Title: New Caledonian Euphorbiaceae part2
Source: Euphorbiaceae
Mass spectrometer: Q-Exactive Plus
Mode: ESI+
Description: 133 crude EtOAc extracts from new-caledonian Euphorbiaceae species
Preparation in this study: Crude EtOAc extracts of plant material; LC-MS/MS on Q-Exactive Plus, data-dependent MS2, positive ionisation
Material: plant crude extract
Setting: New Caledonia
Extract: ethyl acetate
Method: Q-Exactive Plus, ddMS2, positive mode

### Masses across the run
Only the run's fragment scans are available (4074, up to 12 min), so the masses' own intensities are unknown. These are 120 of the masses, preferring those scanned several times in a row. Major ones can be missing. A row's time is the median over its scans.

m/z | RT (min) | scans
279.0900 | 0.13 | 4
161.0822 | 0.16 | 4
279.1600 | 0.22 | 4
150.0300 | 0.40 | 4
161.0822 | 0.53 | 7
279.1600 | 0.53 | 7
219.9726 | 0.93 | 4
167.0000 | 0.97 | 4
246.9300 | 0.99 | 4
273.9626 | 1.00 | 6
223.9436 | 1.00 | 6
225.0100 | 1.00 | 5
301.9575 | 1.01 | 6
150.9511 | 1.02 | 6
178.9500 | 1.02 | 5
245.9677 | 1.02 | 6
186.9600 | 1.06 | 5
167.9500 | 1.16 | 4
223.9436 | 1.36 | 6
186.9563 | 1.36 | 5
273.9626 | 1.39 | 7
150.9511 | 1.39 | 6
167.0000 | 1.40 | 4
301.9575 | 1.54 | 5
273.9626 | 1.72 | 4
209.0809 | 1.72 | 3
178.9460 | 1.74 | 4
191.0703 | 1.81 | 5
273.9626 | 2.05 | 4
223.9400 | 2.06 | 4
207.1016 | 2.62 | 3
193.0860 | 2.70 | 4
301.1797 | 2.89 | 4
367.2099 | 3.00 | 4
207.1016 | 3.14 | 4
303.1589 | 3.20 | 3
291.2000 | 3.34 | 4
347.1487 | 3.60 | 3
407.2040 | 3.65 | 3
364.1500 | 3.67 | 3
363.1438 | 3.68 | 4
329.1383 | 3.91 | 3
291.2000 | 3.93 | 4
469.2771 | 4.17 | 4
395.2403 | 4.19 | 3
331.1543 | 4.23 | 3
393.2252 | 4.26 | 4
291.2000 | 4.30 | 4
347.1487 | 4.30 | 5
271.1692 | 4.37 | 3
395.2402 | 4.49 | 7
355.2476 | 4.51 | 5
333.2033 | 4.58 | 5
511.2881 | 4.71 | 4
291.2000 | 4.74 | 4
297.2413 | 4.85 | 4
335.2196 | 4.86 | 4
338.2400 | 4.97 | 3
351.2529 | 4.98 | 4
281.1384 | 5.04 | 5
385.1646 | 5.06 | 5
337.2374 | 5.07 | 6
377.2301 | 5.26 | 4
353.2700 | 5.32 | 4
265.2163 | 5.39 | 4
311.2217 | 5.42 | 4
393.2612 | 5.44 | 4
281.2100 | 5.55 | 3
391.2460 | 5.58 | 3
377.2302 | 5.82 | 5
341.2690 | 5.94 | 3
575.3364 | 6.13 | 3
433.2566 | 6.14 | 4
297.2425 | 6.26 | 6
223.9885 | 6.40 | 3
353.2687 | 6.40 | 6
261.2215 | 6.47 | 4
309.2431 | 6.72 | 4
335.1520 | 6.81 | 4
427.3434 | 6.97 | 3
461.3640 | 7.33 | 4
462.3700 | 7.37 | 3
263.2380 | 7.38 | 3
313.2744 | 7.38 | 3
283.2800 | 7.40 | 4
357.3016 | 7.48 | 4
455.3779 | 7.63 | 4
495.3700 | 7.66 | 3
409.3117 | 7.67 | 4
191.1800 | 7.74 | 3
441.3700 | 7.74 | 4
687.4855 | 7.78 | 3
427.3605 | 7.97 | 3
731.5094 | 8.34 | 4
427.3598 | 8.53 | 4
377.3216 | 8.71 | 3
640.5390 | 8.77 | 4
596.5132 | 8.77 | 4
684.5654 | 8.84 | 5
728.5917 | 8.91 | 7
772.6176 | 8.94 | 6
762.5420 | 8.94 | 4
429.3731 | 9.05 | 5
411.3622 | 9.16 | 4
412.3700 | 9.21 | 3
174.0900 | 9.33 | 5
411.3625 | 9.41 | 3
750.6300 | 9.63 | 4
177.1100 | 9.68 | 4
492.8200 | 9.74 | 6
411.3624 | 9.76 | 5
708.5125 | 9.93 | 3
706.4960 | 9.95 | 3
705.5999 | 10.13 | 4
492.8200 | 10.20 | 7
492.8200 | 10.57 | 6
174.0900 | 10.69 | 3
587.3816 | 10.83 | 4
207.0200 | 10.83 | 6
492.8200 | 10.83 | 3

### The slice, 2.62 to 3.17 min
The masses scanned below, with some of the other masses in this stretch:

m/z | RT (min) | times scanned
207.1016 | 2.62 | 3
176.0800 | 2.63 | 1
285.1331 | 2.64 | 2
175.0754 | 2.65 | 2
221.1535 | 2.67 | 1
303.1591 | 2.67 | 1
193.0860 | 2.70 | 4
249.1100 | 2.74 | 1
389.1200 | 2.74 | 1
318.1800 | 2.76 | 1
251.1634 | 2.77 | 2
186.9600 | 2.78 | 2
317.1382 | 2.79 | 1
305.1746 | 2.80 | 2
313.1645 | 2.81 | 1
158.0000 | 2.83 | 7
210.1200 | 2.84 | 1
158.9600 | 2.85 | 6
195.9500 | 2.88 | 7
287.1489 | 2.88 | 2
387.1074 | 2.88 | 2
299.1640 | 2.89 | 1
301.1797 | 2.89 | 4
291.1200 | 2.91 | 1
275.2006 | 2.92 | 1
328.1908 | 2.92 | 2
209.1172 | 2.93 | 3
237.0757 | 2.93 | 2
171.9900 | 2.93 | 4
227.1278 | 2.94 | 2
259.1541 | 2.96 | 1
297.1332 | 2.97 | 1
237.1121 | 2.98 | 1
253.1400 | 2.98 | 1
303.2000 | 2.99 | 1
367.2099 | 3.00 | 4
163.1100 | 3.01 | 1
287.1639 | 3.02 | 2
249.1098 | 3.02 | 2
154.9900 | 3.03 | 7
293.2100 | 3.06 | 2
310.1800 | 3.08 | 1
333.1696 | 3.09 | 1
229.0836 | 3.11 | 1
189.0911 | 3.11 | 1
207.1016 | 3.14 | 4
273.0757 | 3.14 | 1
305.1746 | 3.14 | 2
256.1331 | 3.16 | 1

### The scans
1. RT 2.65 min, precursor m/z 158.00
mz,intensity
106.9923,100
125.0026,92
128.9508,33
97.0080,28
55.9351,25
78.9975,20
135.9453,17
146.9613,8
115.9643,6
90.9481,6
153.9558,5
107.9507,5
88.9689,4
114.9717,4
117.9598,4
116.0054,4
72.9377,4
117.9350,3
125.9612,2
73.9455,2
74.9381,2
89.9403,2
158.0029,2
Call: Reads as inorganic or metal-containing ion.

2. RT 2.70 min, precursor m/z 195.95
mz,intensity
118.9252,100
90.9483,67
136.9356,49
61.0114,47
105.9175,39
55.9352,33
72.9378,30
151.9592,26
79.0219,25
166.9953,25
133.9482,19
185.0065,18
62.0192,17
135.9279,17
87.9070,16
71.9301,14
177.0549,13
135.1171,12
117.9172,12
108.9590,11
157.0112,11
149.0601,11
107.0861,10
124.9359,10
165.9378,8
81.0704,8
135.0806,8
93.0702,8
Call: Reads as inorganic or metal-containing ion.

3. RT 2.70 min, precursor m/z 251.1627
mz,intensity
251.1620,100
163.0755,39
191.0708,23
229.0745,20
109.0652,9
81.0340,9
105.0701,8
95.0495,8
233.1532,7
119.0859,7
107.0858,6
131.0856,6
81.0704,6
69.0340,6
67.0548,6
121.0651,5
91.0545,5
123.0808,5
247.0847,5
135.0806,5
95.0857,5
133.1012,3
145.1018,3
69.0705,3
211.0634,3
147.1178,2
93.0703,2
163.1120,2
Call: Fragments with one fitting formula: 133.1012 C10H13+, 131.0856 C10H11+, 119.0859 C9H11+, 107.0858 C8H11+, 105.0701 C8H9+, 95.0857 C7H11+, 93.0703 C7H9+, 91.0545 C7H7+, 81.0704 C6H9+, 81.0340 C5H5O+, 69.0705 C5H9+, 69.0340 C4H5O+, 67.0548 C5H7+.

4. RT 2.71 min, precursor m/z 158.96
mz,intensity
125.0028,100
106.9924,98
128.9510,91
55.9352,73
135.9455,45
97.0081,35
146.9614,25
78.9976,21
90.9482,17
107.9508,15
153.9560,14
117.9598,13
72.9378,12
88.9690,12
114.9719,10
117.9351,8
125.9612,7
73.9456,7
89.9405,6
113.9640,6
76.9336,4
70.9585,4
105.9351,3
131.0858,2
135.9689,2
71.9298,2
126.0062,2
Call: Reads as inorganic or metal-containing ion.

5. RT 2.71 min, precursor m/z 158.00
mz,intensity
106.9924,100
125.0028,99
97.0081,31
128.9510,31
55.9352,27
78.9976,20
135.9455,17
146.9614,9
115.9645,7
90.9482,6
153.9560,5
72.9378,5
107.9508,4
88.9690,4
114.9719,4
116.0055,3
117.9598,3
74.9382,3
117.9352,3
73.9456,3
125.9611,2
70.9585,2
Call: Reads as inorganic or metal-containing ion.

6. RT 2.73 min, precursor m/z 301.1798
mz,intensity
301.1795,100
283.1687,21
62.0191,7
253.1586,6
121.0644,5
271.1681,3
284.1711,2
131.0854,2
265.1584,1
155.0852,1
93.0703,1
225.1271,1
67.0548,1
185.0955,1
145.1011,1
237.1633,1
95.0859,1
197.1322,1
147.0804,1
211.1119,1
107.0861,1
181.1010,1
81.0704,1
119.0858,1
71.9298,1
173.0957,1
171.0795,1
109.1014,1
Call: Fragments with one fitting formula: 155.0852 C12H11+, 145.1011 C11H13+, 131.0854 C10H11+, 95.0859 C7H11+, 93.0703 C7H9+, 67.0548 C5H7+.

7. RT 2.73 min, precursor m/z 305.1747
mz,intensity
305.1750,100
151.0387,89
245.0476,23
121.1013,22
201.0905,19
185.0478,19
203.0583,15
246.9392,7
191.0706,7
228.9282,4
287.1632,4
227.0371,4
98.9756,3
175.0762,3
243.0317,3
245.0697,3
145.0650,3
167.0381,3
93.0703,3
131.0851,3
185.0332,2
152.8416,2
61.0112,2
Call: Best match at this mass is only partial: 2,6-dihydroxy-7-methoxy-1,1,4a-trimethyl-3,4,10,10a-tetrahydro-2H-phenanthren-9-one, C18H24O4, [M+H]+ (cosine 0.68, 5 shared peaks).

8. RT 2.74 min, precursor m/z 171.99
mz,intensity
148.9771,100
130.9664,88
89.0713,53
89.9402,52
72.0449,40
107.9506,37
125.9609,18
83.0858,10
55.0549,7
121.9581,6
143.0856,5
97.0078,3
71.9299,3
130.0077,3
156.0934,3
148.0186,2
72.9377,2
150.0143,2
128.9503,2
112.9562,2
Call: Reads as inorganic or metal-containing ion.

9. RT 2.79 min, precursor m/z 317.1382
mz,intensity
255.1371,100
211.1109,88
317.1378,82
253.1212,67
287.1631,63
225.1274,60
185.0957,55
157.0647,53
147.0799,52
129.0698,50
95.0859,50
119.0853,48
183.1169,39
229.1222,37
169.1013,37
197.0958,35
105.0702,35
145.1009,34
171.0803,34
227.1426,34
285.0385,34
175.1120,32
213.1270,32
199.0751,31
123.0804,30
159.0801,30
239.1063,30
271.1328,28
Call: Fragments with one fitting formula: 169.1013 C13H13+, 145.1009 C11H13+, 129.0698 C10H9+, 119.0853 C9H11+, 105.0702 C8H9+, 95.0859 C7H11+.

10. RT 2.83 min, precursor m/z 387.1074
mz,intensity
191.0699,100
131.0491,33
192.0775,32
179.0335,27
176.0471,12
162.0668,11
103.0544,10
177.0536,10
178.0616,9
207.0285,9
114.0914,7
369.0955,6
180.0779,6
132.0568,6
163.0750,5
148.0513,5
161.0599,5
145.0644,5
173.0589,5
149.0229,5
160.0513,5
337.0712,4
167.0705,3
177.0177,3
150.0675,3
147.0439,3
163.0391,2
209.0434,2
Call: Tentative: Moluccanin (C20H18O8, [M+H]+), COc1cc(C2Oc3cc4oc(=O)ccc4cc3OC2CO)cc(OC)c1O, or a close isomer.
Peak assignments: 369.0955 C20H17O7+ (loss of H2O); 192.0775 C11H12O3+•; 191.0699 C11H11O3+; 179.0335 C9H7O4+; 176.0471 C10H8O3+•; 167.0705 C9H11O3+; 161.0599 C10H9O2+; 149.0229 C8H5O3+; 147.0439 C9H7O2+; 131.0491 C9H7O+; 103.0544 C8H7+

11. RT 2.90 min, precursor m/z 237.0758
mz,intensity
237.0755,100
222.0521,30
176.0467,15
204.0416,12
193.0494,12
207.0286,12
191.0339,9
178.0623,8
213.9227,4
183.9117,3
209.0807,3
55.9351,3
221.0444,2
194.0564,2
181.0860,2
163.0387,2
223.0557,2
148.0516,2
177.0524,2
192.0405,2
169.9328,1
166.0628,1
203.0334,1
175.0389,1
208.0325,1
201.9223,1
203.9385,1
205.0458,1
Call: Level 2: 6,7,8-trimethoxychromen-2-one | C12H12O5 | [M+H]+ | c1cc(=O)oc2c(OC)c(OC)c(OC)cc12. Belongs to Coumarins and derivatives.
Peak assignments: 237.0755 C12H13O5+ (precursor); 222.0521 C11H10O5+•; 221.0444 C11H9O5+ (loss of CH4); 209.0807 C11H13O4+ (loss of CO); 207.0286 C10H7O5+ (loss of C2H6); 204.0416 C11H8O4+•; 203.0334 C11H7O4+; 193.0494 C10H9O4+ (loss of C2H4O); 191.0339 C10H7O4+ (loss of C2H6O); 181.0860 C10H13O3+ (loss of C2O2); 178.0623 C10H10O3+•; 176.0467 C10H8O3+•; 175.0389 C10H7O3+ (loss of C2H6O2); 163.0387 C9H7O3+ (loss of C3H6O2)

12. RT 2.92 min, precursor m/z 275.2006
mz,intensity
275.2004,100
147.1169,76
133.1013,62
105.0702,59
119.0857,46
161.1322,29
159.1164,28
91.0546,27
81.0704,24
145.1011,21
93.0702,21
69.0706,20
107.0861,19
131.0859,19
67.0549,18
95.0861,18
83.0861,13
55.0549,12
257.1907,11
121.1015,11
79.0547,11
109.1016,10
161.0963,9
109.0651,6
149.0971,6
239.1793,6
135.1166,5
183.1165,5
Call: FA 18:4;O, C18H28O3, [M+H-H2O]+ (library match). Class: fatty acid.
Peak assignments: 275.2004 C18H27O2+ (precursor); 257.1907 C18H25O+ (loss of H2O); 161.1322 C12H17+; 159.1164 C12H15+; 149.0971 C10H13O+; 147.1169 C11H15+; 145.1011 C11H13+; 135.1166 C10H15+; 133.1013 C10H13+; 131.0859 C10H11+; 119.0857 C9H11+; 109.1016 C8H13+; 109.0651 C7H9O+; 107.0861 C8H11+; 105.0702 C8H9+; 95.0861 C7H11+; 93.0702 C7H9+; 91.0546 C7H7+; 83.0861 C6H11+; 81.0704 C6H9+; 79.0547 C6H7+; 69.0706 C5H9+; 67.0549 C5H7+; 55.0549 C4H7+

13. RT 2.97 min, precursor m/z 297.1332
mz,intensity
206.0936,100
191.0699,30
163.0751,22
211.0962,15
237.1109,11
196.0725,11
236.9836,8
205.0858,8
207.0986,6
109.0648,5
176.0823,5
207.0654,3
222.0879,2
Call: Unassigned.

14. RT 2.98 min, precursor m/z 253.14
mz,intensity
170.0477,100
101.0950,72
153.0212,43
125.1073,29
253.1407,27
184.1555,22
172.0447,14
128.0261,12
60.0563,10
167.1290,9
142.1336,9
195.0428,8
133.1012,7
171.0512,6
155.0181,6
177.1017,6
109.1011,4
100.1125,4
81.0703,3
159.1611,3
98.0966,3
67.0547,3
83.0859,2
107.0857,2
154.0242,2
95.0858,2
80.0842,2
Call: Fragments with one fitting formula: 167.1290 C8H15N4+, 142.1336 C7H16N3+.

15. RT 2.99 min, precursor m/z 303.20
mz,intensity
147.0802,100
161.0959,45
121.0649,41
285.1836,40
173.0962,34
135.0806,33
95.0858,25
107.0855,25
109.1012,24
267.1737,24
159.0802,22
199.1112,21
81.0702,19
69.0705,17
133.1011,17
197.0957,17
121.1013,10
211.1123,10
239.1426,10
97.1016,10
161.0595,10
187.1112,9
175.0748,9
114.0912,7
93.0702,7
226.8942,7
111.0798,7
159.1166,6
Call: Fragments with one fitting formula: 109.1012 C8H13+, 97.1016 C7H13+, 95.0858 C7H11+, 93.0702 C7H9+, 81.0702 C6H9+, 69.0705 C5H9+.

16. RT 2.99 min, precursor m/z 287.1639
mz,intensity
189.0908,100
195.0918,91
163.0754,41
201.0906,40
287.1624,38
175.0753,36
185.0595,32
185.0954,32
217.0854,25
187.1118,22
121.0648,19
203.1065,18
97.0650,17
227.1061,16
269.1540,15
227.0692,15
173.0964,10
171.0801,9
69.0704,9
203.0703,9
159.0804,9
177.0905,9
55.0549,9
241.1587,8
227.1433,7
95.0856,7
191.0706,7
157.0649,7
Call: Fragments with one fitting formula: 95.0856 C7H11+, 69.0704 C5H9+, 55.0549 C4H7+.

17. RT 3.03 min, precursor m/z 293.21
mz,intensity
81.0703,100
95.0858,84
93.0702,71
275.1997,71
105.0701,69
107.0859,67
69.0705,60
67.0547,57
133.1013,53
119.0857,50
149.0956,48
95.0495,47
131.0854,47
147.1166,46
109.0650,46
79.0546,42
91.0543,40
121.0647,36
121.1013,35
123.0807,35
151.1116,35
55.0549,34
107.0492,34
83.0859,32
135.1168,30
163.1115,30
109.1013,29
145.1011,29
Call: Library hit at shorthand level: FA 18:3;O2 | C18H30O4 | [M+H-H2O]+.
Peak assignments: 275.1997 C18H27O2+ (loss of H2O); 163.1115 C11H15O+; 151.1116 C10H15O+; 149.0956 C10H13O+; 147.1166 C11H15+; 145.1011 C11H13+; 135.1168 C10H15+; 133.1013 C10H13+; 131.0854 C10H11+; 123.0807 C8H11O+; 121.0647 C8H9O+; 119.0857 C9H11+; 109.1013 C8H13+; 109.0650 C7H9O+; 107.0859 C8H11+; 107.0492 C7H7O+; 105.0701 C8H9+; 95.0858 C7H11+; 95.0495 C6H7O+; 93.0702 C7H9+; 91.0543 C7H7+; 83.0859 C6H11+; 81.0703 C6H9+; 79.0546 C6H7+; 69.0705 C5H9+; 67.0547 C5H7+; 55.0549 C4H7+

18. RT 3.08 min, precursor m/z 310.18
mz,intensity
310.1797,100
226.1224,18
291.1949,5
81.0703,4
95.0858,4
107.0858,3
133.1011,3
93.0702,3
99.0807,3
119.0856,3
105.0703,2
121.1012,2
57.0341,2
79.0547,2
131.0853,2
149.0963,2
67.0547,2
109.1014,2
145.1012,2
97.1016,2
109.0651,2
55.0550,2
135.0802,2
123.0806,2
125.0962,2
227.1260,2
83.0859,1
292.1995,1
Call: Fragments with one fitting formula: 145.1012 C11H13+, 133.1011 C10H13+, 131.0853 C10H11+, 119.0856 C9H11+, 109.1014 C8H13+, 107.0858 C8H11+, 105.0703 C8H9+, 97.1016 C7H13+, 95.0858 C7H11+, 93.0702 C7H9+, 83.0859 C6H11+, 81.0703 C6H9+, 79.0547 C6H7+, 67.0547 C5H7+, 57.0341 C3H5O+, 55.0550 C4H7+.

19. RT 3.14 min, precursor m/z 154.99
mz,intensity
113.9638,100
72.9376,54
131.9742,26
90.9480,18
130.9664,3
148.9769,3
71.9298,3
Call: Reads as inorganic or metal-containing ion.

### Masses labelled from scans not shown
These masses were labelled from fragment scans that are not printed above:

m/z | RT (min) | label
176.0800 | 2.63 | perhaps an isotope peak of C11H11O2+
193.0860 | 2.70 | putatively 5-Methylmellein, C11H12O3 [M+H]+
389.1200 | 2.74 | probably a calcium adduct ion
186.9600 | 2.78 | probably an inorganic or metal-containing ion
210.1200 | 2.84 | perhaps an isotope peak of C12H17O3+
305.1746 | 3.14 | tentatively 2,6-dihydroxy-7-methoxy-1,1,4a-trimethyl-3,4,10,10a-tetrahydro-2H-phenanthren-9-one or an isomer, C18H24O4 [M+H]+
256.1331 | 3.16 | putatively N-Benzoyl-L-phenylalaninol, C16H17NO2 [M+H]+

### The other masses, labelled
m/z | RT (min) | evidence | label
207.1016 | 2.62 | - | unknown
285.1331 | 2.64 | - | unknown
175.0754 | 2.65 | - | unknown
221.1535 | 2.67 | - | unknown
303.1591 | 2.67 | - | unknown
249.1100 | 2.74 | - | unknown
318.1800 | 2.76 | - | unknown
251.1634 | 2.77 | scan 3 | unknown
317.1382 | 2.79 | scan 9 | unknown
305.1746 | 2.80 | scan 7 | unknown
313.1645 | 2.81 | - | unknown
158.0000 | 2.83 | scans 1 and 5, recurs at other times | probably an inorganic or metal-containing ion (perhaps background, or a peak's tail)
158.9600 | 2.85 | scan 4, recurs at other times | probably an inorganic or metal-containing ion (perhaps background, or a peak's tail)
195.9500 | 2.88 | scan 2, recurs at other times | probably an inorganic or metal-containing ion (perhaps background, or a peak's tail)
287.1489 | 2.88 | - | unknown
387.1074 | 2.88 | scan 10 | tentatively Moluccanin or an isomer, C20H18O8 [M+H]+
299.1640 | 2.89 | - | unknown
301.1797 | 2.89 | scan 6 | unknown
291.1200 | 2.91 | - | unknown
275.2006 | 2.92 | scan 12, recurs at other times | putatively FA 18:4;O, C18H28O3 [M+H-H2O]+ (perhaps background, or a peak's tail)
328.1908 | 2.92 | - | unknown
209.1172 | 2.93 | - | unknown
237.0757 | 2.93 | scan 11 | putatively 6,7,8-trimethoxychromen-2-one, C12H12O5 [M+H]+
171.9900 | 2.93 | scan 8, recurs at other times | probably an inorganic or metal-containing ion (perhaps background, or a peak's tail)
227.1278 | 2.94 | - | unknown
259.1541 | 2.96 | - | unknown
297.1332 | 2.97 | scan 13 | unknown
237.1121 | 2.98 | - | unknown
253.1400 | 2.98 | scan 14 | unknown
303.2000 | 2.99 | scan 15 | unknown
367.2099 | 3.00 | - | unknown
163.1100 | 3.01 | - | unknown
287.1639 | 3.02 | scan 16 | unknown
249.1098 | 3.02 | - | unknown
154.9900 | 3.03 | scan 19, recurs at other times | probably an inorganic or metal-containing ion (perhaps background, or a peak's tail)
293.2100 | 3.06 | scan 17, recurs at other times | putatively FA 18:3;O2, C18H30O4 [M+H-H2O]+ (perhaps background, or a peak's tail)
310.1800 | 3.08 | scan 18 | unknown
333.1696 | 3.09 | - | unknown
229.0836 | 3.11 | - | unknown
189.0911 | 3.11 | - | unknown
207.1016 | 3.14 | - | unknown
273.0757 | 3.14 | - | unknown